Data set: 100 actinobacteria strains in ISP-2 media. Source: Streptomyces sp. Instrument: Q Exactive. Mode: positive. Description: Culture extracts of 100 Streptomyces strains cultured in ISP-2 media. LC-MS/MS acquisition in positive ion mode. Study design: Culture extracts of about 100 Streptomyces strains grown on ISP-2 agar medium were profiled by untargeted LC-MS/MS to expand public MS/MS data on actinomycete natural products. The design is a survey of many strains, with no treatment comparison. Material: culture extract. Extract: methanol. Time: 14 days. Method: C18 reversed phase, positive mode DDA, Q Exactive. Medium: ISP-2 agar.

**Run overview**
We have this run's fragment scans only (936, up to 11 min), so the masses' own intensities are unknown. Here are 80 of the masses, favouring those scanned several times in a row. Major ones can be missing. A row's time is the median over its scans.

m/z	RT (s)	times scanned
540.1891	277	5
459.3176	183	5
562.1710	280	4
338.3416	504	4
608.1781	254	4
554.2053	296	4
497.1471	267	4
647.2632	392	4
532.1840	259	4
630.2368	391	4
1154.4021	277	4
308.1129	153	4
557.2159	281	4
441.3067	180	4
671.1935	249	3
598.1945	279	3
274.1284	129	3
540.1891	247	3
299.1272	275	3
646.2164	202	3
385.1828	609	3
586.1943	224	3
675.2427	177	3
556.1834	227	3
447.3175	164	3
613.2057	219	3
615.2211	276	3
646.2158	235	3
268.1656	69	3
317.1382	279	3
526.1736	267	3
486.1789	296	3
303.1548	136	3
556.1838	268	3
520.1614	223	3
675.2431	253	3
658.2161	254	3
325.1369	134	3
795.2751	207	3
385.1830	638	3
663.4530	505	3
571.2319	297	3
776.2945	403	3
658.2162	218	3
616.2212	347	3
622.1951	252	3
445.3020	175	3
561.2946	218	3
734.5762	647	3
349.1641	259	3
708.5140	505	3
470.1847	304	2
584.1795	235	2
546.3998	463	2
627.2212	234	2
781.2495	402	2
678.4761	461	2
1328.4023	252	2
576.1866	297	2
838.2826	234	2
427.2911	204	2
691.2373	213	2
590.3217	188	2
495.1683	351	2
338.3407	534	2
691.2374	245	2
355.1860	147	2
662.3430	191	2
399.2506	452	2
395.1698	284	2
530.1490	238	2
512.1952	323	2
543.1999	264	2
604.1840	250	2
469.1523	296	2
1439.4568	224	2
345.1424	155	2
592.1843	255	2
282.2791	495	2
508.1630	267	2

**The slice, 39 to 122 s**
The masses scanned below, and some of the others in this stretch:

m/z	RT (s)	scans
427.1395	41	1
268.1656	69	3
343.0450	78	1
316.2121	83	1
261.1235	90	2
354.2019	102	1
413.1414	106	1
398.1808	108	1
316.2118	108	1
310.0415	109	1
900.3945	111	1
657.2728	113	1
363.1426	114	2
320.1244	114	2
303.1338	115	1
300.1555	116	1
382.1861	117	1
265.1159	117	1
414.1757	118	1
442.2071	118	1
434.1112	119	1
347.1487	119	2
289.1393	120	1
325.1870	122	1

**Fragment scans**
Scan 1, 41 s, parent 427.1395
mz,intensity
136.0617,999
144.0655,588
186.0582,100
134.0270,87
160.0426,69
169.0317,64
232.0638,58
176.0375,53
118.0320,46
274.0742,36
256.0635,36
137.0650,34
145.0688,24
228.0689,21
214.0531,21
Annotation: C16H23N6O6S+; most likely C16H22N6O6S as [M+H]+. No structure assigned. (p = 0.94). Likely class: 5'-deoxyribonucleosides.
Structure candidates for C16H22N6O6S [M+H]+, most likely first:
  CC(=O)NC(CCSCC1OC(n2cnc3c(N)ncnc32)C(O)C1O)C(=O)O (in silico) 21%
  none of these 79%
Peak assignments:
  m/z 232.0638 C9H14NO4S+
  m/z 186.0582 C8H12NO2S+
  m/z 176.0375 C6H10NO3S+
  m/z 169.0317 C8H9O2S+
  m/z 160.0426 C6H10NO2S+
  m/z 144.0655 C6H10NO3+
  m/z 136.0617 C5H6N5+
  m/z 134.0270 C4H8NO2S+
  m/z 118.0320 C4H8NOS+

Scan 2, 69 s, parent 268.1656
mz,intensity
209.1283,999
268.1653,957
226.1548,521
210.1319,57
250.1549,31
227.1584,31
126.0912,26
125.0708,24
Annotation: C13H22N3O3+; most likely C13H21N3O3 as [M+H]+. No structure assigned. (p = 0.94). Likely class: Carboxylic acids and derivatives.
Structure candidates for C13H21N3O3 [M+H]+, most likely first:
  CC(=O)NCCCCC1NC(=O)C2CCCN2C1=O (in silico) 21%
  none of these 79%
Peak assignments:
  m/z 268.1653 C13H22N3O3+ (precursor)
  m/z 226.1548 C11H20N3O2+ loss of C2H2O
  m/z 209.1283 C11H17N2O2+ loss of C2H5NO

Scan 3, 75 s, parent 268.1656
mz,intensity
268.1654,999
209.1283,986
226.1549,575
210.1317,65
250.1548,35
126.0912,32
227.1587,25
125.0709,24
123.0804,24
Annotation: C13H22N3O3+; most likely C13H21N3O3 as [M+H]+. No structure assigned. (p = 0.94). Likely class: Carboxylic acids and derivatives.
Structure candidates for C13H21N3O3 [M+H]+, most likely first:
  CC(=O)NCCCCC1NC(=O)C2CCCN2C1=O (in silico) 21%
  none of these 79%
Peak assignments:
  m/z 268.1654 C13H22N3O3+ (precursor)
  m/z 226.1549 C11H20N3O2+ loss of C2H2O
  m/z 209.1283 C11H17N2O2+ loss of C2H5NO

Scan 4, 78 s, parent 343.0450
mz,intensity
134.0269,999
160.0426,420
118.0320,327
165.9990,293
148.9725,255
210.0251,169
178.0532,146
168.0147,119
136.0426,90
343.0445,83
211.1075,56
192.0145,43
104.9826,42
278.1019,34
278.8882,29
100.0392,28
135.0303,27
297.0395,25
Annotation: Ranked ion formulas (unconfirmed): C9H15N2O10S+ 0.12. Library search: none.

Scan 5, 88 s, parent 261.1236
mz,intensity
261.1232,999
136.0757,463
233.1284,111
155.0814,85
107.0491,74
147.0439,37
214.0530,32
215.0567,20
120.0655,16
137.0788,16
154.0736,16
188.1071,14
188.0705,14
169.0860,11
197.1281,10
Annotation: Formula C14H16N2O3, ion [M+H]+. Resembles cyclo(tyrosyl-prolyl) (O=C1C(Cc2ccc(O)cc2)N=C(O)C2CCCN12) but not peak for peak; possibly an isomer. Compound class: Carboxylic acids and derivatives.
Peak assignments:
  m/z 261.1232 C14H17N2O3+ (precursor)
  m/z 233.1284 C13H17N2O2+ loss of CO
  m/z 188.1071 C12H14NO+ loss of C2H3NO2
  m/z 155.0814 C7H11N2O2+
  m/z 147.0439 C9H7O2+
  m/z 136.0757 C8H10NO+
  m/z 107.0491 C7H7O+

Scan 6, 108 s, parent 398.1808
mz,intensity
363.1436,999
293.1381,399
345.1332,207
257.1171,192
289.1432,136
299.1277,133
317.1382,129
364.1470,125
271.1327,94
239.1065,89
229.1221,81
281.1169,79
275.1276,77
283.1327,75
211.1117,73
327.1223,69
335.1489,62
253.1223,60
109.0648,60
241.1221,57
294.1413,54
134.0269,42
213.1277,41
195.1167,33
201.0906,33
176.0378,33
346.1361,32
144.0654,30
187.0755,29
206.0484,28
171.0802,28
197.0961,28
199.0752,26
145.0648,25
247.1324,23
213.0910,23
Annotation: C19H28NO8+; most likely C19H24O8 as [M+NH4]+. No structure assigned. (p = 0.99).
Peak assignments:
  m/z 335.1489 C18H23O6+ loss of CH5NO2
  m/z 327.1223 C19H19O5+
  m/z 299.1277 C18H19O4+
  m/z 293.1381 C16H21O5+
  m/z 289.1432 C17H21O4+
  m/z 283.1327 C18H19O3+
  m/z 281.1169 C18H17O3+
  m/z 275.1276 C16H19O4+
  m/z 271.1327 C17H19O3+
  m/z 257.1171 C16H17O3+
  m/z 253.1223 C17H17O2+
  m/z 241.1221 C16H17O2+
  m/z 239.1065 C16H15O2+
  m/z 229.1221 C15H17O2+
  m/z 213.1277 C15H17O+
  m/z 211.1117 C15H15O+
  m/z 109.0648 C7H9O+

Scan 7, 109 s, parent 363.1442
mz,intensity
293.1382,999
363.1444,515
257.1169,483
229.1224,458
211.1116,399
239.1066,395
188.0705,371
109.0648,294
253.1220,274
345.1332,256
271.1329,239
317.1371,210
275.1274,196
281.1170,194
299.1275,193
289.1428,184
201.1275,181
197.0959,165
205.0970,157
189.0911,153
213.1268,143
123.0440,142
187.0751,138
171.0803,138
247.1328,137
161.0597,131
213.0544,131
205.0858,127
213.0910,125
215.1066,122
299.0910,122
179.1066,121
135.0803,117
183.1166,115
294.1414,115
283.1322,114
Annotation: The ion is C19H23O7+. (p = 1.00).
Peak assignments:
  m/z 299.1275 C18H19O4+ loss of CH2O2 + H2O
  m/z 299.0910 C17H15O5+
  m/z 293.1382 C16H21O5+ loss of C3H2O2
  m/z 289.1428 C17H21O4+ loss of C2H2O3
  m/z 283.1322 C18H19O3+ loss of CH4O4
  m/z 281.1170 C18H17O3+
  m/z 275.1274 C16H19O4+ loss of C3H4O3
  m/z 271.1329 C17H19O3+ loss of C2H4O4
  m/z 257.1169 C16H17O3+
  m/z 253.1220 C17H17O2+
  m/z 247.1328 C15H19O3+
  m/z 239.1066 C16H15O2+
  m/z 229.1224 C15H17O2+
  m/z 215.1066 C14H15O2+
  m/z 213.1268 C15H17O+
  m/z 213.0910 C14H13O2+
  m/z 213.0544 C13H9O3+
  m/z 211.1116 C15H15O+
  m/z 205.0858 C12H13O3+
  m/z 201.1275 C14H17O+
  m/z 197.0959 C14H13O+
  m/z 189.0911 C12H13O2+
  m/z 187.0751 C12H11O2+
  m/z 183.1166 C14H15+
  m/z 179.1066 C11H15O2+
  m/z 171.0803 C12H11O+
  m/z 161.0597 C10H9O2+
  m/z 135.0803 C9H11O+
  m/z 123.0440 C7H7O2+
  m/z 109.0648 C7H9O+

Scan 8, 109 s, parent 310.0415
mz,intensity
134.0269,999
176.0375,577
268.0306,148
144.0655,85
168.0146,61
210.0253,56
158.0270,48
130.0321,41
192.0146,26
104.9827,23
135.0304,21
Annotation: Precursor loses C2H2O to 268.0306. By mass alone: 144.0655 C6H10NO3+. Ranked ion formulas (unconfirmed): C10H16NO6S2+ 0.45. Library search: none.

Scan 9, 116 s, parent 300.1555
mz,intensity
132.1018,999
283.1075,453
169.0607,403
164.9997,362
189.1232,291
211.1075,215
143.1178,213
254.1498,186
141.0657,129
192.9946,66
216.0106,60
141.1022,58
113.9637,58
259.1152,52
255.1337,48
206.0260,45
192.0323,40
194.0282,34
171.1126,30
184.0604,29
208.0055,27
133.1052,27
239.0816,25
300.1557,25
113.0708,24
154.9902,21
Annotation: The ion is C13H22N3O5+. (p = 1.00).
Peak assignments:
  m/z 300.1557 C13H22N3O5+ (precursor)
  m/z 255.1337 C12H19N2O4+ loss of CH3NO
  m/z 254.1498 C12H20N3O3+ loss of CH2O2
  m/z 211.1075 C10H15N2O3+ loss of C3H7NO2
  m/z 189.1232 C8H17N2O3+
  m/z 169.0607 C7H9N2O3+
  m/z 143.1178 C7H15N2O+
  m/z 141.1022 C7H13N2O+
  m/z 141.0657 C6H9N2O2+
  m/z 132.1018 C6H14NO2+

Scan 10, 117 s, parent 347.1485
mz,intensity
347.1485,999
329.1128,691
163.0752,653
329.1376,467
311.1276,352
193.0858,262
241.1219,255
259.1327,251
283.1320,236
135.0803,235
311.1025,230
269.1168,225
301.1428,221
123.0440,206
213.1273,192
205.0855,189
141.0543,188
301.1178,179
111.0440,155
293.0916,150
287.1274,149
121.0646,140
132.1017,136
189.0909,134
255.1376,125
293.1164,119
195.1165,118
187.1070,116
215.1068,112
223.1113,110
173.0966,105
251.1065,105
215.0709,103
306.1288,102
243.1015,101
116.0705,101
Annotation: The ion is C19H23O6+. (p = 0.99).
Peak assignments:
  m/z 347.1485 C19H23O6+ (precursor)
  m/z 329.1376 C19H21O5+ loss of H2O
  m/z 311.1276 C19H19O4+ loss of 2 H2O
  m/z 301.1428 C18H21O4+ loss of CH2O2
  m/z 293.1164 C19H17O3+ loss of 3 H2O
  m/z 287.1274 C17H19O4+ loss of C2H4O2
  m/z 283.1320 C18H19O3+ loss of CH2O2 + H2O
  m/z 269.1168 C17H17O3+ loss of C2H6O3
  m/z 259.1327 C16H19O3+ loss of C3H4O3
  m/z 255.1376 C17H19O2+ loss of C2H4O4
  m/z 251.1065 C17H15O2+
  m/z 243.1015 C15H15O3+
  m/z 241.1219 C16H17O2+
  m/z 223.1113 C16H15O+
  m/z 215.1068 C14H15O2+
  m/z 215.0709 C13H11O3+
  m/z 213.1273 C15H17O+
  m/z 205.0855 C12H13O3+
  m/z 195.1165 C15H15+
  m/z 193.0858 C11H13O3+
  m/z 189.0909 C12H13O2+
  m/z 173.0966 C12H13O+
  m/z 163.0752 C10H11O2+
  m/z 141.0543 C7H9O3+
  m/z 135.0803 C9H11O+
  m/z 123.0440 C7H7O2+
  m/z 121.0646 C8H9O+
  m/z 111.0440 C6H7O2+

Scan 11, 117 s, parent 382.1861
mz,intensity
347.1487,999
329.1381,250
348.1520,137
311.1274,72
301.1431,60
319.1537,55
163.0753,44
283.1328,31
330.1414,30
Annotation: C19H28NO7+; most likely C19H24O7 as [M+NH4]+. No structure assigned. (p = 0.97).
Structure candidates for C19H24O7 [M+NH4]+, most likely first:
  Abybetaomicin 5, CC1CCC(O)=C2C(=O)OC34CC(C)C5(C)OC23C(C1=O)C(O)C4C5O 19%
  Neoabyssomicin A2, CC1CCC(=O)C2C(=O)OC34CC(C)C(C)(OC3=O)C(O)C4C2CC1=O 8%
  Abybetaomicin K, CC1CC(C)C(O)=C2C(=O)OC34CC(C)C5OC23C(C1=O)C(O)C4C5O 8%
  ailanquassin A, CC1=CC(=O)OC1C1(C)CC2OC(=O)CC3C(C)C(O)C4(O)OCC23C14 7%
  abyssomicin 4, CC1CCC(=O)C2=C3OC4(C)C(C)CC3(OC2=O)C(C(O)CC1=O)C4O 7%
  none of these 51%
Peak assignments:
  m/z 347.1487 C19H23O6+ loss of H2O + NH3
  m/z 329.1381 C19H21O5+ loss of 2 H2O + NH3
  m/z 319.1537 C18H23O5+ loss of CH5NO2
  m/z 311.1274 C19H19O4+
  m/z 301.1431 C18H21O4+
  m/z 163.0753 C10H11O2+

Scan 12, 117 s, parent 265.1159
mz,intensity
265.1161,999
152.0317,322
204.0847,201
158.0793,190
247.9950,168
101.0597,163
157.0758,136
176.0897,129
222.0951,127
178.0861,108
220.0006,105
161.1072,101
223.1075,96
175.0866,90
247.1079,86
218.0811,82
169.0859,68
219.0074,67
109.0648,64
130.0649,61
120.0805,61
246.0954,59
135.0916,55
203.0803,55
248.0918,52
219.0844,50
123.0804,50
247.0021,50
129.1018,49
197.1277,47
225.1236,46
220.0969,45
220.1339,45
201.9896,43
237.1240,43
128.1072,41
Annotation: C11H18N2NaO4+; most likely C11H18N2O4 as [M+Na]+. No structure assigned. (p = 0.95).
Peak assignments:
  m/z 265.1161 C11H18N2NaO4+ (precursor)
  m/z 225.1236 C11H17N2O3+ loss of HNaO
  m/z 223.1075 C11H15N2O3+
  m/z 197.1277 C10H17N2O2+ loss of CHNaO2
  m/z 178.0861 C10H12NO2+
  m/z 175.0866 C10H11N2O+
  m/z 169.0859 C9H13O3+ loss of C2H5N2NaO
  m/z 161.1072 C10H13N2+
  m/z 158.0793 C5H13NNaO3+
  m/z 157.0758 C10H9N2+
  m/z 152.0317 C5H7NNaO3+
  m/z 135.0916 C8H11N2+
  m/z 130.0649 C9H8N+
  m/z 129.1018 C6H13N2O+
  m/z 128.1072 C7H14NO+
  m/z 123.0804 C8H11O+
  m/z 120.0805 C8H10N+
  m/z 109.0648 C7H9O+
  m/z 101.0597 C5H9O2+

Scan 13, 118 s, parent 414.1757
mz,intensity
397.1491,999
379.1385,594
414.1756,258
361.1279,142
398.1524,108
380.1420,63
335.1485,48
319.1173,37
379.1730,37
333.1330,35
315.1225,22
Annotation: Ion formula probably C19H28NO9+. (p = 0.81).
Peak assignments:
  m/z 414.1756 C19H28NO9+ (precursor)
  m/z 397.1491 C19H25O9+ loss of NH3
  m/z 379.1385 C19H23O8+ loss of H2O + NH3
  m/z 361.1279 C19H21O7+ loss of 2 H2O + NH3
  m/z 335.1485 C18H23O6+ loss of CH5NO3

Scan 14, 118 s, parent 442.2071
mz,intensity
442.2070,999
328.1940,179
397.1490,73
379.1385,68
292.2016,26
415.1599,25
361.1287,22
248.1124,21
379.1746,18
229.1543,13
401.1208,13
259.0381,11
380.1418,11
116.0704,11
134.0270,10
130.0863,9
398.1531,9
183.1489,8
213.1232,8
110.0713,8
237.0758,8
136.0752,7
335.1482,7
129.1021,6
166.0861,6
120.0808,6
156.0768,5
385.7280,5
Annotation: Precursor loses C2H7N to 397.1490. By mass alone: 116.0704 C5H10NO2+. No formula scored well. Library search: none.

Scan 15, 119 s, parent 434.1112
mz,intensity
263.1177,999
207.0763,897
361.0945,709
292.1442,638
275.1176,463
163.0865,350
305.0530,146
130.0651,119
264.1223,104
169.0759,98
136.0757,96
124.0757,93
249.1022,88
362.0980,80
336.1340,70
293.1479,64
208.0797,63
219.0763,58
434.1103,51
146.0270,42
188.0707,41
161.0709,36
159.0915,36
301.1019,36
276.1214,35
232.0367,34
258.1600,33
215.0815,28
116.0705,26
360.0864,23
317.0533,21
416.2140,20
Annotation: Tentatively Cc1ncc(COP(=O)(O)O)c(C2NC(C(=O)O)Cc3c2[nH]c2ccccc32)c1O or a related isomer (C19H20N3O7P, [M+H]+). (p = 0.50).
Structure candidates for C19H20N3O7P [M+H]+, most likely first:
  Cc1ncc(COP(=O)(O)O)c(C2NC(C(=O)O)Cc3c2[nH]c2ccccc32)c1O 32%
  Cc1ncc(COP(=O)(O)O)c(C=NC(Cc2c[nH]c3ccccc23)C(=O)O)c1O 15%
  none of these 53%
Peak assignments:
  m/z 434.1103 C19H21N3O7P+ (precursor)
  m/z 361.0945 C17H18N2O5P+ loss of C2H3NO2
  m/z 336.1340 C19H18N3O3+ loss of H3PO4
  m/z 305.0530 C10H14N2O7P+
  m/z 292.1442 C18H18N3O+
  m/z 275.1176 C18H15N2O+
  m/z 263.1177 C17H15N2O+
  m/z 249.1022 C16H13N2O+
  m/z 219.0763 C11H11N2O3+
  m/z 207.0763 C10H11N2O3+
  m/z 188.0707 C11H10NO2+
  m/z 169.0759 C11H9N2+
  m/z 163.0865 C9H11N2O+
  m/z 136.0757 C8H10NO+
  m/z 130.0651 C9H8N+
  m/z 124.0757 C7H10NO+

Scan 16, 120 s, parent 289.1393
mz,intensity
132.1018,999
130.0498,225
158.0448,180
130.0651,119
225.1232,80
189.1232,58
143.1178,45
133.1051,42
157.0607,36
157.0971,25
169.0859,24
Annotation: C12H21N2O6+; most likely C12H20N2O6 as [M+H]+. No structure assigned. (p = 0.97). Likely class: Carboxylic acids and derivatives.
Peak assignments:
  m/z 225.1232 C11H17N2O3+ loss of CH2O2 + H2O
  m/z 189.1232 C8H17N2O3+
  m/z 158.0448 C6H8NO4+
  m/z 143.1178 C7H15N2O+
  m/z 132.1018 C6H14NO2+
  m/z 130.0651 C9H8N+
  m/z 130.0498 C5H8NO3+

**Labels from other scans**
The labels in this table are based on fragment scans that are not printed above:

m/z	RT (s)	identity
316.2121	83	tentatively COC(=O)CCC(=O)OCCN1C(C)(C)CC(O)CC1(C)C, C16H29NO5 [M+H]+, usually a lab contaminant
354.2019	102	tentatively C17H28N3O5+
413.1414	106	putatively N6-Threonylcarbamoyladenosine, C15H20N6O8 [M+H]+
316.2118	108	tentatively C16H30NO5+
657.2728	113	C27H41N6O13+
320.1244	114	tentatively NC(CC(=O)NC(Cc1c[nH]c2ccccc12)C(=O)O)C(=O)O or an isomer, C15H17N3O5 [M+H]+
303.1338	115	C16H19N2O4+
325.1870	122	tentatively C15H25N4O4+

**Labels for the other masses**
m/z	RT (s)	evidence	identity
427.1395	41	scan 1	probably C16H22N6O6S [M+H]+
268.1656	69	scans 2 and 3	probably C13H21N3O3 [M+H]+
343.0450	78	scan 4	no label
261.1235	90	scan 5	tentatively cyclo(tyrosyl-prolyl) or an isomer, C14H16N2O3 [M+H]+
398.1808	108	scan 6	probably C19H24O8 [M+NH4]+
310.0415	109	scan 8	no label
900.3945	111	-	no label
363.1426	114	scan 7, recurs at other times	C19H23O7+ (perhaps background, or a peak's tail)
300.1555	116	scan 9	C13H22N3O5+
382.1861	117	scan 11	probably C19H24O7 [M+NH4]+
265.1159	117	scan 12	probably C11H18N2O4 [M+Na]+
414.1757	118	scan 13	tentatively C19H28NO9+
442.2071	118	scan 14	no label
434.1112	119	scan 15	tentatively Cc1ncc(COP(=O)(O)O)c(C2NC(C(=O)O)Cc3c2[nH]c2ccccc32)c1O or an isomer, C19H20N3O7P [M+H]+
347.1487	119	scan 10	C19H23O6+
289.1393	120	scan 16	probably C12H20N2O6 [M+H]+